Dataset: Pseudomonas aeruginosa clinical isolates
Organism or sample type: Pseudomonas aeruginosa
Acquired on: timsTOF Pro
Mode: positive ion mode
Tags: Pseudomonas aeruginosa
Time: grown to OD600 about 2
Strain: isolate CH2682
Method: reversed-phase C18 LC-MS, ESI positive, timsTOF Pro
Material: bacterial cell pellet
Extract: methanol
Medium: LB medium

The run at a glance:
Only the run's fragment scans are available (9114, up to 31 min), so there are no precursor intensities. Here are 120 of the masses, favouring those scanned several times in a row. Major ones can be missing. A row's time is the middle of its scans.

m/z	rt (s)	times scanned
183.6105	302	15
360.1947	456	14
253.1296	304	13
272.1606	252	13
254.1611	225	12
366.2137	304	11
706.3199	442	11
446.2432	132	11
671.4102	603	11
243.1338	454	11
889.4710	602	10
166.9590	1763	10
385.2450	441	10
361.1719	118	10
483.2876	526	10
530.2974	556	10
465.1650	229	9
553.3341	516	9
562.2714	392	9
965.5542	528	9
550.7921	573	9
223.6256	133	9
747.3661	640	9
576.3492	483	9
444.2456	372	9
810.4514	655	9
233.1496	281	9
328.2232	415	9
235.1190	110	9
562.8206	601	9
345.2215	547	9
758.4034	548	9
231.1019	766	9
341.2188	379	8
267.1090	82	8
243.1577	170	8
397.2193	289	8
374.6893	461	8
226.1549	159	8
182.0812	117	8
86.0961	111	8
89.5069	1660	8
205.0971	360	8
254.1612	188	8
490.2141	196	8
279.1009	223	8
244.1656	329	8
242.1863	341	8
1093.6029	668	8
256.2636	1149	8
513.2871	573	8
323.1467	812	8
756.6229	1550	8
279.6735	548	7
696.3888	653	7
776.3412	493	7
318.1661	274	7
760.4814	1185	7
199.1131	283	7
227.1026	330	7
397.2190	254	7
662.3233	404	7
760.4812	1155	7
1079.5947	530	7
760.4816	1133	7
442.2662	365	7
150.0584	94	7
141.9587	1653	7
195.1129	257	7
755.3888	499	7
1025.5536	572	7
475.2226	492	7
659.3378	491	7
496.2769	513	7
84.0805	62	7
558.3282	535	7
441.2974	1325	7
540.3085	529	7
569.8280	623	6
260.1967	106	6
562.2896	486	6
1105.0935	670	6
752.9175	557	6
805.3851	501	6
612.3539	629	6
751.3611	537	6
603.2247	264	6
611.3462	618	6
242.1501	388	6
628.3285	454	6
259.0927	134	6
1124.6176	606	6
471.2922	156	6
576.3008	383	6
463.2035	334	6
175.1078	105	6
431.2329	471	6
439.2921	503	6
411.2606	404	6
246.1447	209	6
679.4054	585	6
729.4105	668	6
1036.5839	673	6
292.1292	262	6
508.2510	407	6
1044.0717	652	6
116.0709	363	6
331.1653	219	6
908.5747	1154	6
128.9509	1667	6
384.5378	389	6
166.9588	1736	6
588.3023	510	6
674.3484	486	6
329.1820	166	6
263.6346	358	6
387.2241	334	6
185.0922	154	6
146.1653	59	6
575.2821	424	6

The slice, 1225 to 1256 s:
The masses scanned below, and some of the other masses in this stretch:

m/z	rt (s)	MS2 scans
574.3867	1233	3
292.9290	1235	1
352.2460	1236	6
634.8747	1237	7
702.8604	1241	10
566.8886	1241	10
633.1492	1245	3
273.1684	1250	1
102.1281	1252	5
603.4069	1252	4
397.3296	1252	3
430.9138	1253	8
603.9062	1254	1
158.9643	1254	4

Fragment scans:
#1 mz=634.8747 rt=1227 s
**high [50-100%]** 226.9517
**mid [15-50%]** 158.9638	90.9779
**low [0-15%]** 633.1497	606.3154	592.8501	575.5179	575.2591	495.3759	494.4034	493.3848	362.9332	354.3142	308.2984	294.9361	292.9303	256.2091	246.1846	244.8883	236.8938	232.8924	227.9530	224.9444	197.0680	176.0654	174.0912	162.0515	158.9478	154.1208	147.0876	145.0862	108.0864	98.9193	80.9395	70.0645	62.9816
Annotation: Likely salt cluster ion.

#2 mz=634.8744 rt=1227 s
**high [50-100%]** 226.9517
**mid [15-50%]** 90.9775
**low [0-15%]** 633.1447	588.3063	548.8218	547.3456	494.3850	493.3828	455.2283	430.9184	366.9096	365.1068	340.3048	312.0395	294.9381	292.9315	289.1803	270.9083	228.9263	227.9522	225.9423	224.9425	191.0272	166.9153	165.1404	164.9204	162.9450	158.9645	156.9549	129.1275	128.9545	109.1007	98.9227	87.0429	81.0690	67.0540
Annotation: Likely salt cluster ion.

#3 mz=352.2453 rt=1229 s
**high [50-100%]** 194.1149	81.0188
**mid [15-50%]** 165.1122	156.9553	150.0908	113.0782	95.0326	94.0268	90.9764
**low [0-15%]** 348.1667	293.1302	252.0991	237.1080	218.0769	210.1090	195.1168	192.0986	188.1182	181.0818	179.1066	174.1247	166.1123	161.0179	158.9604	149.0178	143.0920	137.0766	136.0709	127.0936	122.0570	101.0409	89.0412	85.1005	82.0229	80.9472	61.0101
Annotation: Likely formula C18H35NO4 ([M+Na]+, ion C18H35NNaO4+).
Fragment ions: 194.1149: C9H17NNaO2+; 179.1066: C11H15O2+; 174.1247: C10H17NNa+; 165.1122: C7H17O4+; 150.0908: C9H12NO+; 122.0570: C5H9NNaO+; 94.0268: C3H5NNaO+; 85.1005: C6H13+
Possible structures for C18H35NO4 [M+Na]+ (probability): CCCCCCCCC1OOC(CCCCCCCC(N)=O)O1 (in silico) 0.19; not listed 0.81

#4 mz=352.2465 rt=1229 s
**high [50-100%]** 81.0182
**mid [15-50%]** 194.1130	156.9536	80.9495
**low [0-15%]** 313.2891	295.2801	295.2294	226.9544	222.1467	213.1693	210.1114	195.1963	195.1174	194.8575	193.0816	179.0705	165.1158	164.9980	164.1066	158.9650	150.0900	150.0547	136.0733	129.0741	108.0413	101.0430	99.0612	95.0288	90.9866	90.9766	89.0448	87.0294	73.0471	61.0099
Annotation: Best ion formula, uncertain: C18H35NNaO4+. This scan alone may not settle the call.

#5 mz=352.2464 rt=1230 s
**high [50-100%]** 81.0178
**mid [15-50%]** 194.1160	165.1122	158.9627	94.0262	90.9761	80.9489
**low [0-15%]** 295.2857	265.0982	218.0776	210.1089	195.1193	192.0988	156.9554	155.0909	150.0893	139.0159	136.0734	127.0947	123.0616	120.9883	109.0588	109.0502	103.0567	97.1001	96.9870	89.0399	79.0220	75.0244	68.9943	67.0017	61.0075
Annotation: Best ion formula, uncertain: C18H35NNaO4+. This scan alone may not settle the call.
Fragment ions: 194.1160: C9H17NNaO2+; 192.0988: C9H15NNaO2+; 165.1122: C7H17O4+; 150.0893: C7H13NNaO+; 136.0734: C6H11NNaO+; 109.0502: C3H9O4+; 94.0262: C3H5NNaO+
Possible structures for C18H35NO4 [M+Na]+ (probability): CCCCCCCCC1OOC(CCCCCCCC(N)=O)O1 (in silico) 0.11; not listed 0.89

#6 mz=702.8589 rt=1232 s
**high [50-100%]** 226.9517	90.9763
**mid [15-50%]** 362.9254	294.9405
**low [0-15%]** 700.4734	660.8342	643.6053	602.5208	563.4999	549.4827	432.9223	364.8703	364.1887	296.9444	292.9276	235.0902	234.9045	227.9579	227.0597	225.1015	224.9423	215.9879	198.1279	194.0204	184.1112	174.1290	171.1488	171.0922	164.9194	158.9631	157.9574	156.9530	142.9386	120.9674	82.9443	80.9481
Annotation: Likely salt cluster ion. This scan alone may not settle the call.

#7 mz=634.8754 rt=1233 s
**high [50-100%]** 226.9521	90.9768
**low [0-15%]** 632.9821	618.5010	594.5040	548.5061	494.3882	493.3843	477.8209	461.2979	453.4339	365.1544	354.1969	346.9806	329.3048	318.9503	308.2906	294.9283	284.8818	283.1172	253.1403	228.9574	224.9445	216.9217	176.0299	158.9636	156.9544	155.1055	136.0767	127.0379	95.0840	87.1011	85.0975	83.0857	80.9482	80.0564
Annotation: Likely salt cluster ion. This scan alone may not settle the call.

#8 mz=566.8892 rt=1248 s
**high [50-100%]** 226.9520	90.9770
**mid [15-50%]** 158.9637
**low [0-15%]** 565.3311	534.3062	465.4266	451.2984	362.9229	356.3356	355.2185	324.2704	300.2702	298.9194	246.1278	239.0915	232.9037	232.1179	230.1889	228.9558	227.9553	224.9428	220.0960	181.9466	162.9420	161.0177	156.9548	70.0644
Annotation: Likely salt cluster ion.

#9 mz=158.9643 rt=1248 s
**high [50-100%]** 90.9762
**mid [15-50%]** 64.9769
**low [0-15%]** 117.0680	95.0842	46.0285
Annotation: Likely salt cluster ion. This scan alone may not settle the call.

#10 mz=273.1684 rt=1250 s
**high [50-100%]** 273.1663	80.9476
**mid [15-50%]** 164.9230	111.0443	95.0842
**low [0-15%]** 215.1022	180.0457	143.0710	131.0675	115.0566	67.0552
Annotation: Fragments with one fitting formula: 111.0443 C6H7O2+.

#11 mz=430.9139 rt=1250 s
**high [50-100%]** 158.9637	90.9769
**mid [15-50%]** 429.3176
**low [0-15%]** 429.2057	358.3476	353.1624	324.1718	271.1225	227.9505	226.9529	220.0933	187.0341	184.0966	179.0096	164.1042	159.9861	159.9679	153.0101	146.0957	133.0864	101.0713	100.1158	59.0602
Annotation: Likely salt cluster ion.

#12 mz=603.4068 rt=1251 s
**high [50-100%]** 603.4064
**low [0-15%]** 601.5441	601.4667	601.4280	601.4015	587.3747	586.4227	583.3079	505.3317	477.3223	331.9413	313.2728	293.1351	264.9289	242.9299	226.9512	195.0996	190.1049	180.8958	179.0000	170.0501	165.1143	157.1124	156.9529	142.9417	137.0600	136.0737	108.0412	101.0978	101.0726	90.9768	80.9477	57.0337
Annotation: Fragments with one fitting formula: 137.0600 C8H9O2+, 57.0337 C3H5O+.

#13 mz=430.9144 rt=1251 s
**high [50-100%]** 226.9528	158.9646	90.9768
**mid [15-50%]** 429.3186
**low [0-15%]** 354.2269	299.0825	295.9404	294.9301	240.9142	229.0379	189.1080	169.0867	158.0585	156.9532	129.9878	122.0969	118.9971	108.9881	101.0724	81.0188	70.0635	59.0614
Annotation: Likely salt cluster ion.

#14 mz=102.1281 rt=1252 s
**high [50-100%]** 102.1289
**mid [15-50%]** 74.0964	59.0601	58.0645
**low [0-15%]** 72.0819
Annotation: Tentatively Triethylamine, CCN(CC)CC or a related isomer (C6H15N, [M+H]+).
Fragment ions: 102.1289: C6H16N+ precursor; 74.0964: C4H12N+; 58.0645: C3H8N+
Possible structures for C6H15N [M+H]+ (probability): Triethylamine, CCN(CC)CC 0.49; not listed 0.51

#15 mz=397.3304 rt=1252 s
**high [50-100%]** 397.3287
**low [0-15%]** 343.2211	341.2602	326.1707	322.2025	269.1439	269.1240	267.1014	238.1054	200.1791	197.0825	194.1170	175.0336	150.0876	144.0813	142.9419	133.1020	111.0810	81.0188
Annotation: Fragments with one fitting formula: 144.0813 C10H10N+, 111.0810 C7H11O+.

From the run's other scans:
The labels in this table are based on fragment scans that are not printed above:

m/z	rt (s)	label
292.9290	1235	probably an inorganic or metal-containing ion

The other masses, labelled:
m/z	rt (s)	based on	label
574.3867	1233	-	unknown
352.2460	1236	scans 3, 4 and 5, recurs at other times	probably C18H35NO4 [M+Na]+ (perhaps background, or a peak's tail)
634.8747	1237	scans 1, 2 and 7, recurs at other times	probably a salt cluster ion (perhaps background, or a peak's tail)
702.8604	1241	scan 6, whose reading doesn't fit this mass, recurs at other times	unknown (perhaps background, or a peak's tail)
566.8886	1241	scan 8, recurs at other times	probably a salt cluster ion (perhaps background, or a peak's tail)
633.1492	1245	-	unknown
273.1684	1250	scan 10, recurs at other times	unknown (perhaps background, or a peak's tail)
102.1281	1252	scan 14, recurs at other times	tentatively Triethylamine or an isomer, C6H15N [M+H]+, usually a lab contaminant (perhaps background, or a peak's tail)
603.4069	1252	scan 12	unknown
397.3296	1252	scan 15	unknown
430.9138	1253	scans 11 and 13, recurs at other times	probably a salt cluster ion (perhaps background, or a peak's tail)
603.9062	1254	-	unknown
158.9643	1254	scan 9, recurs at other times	probably a salt cluster ion (perhaps background, or a peak's tail)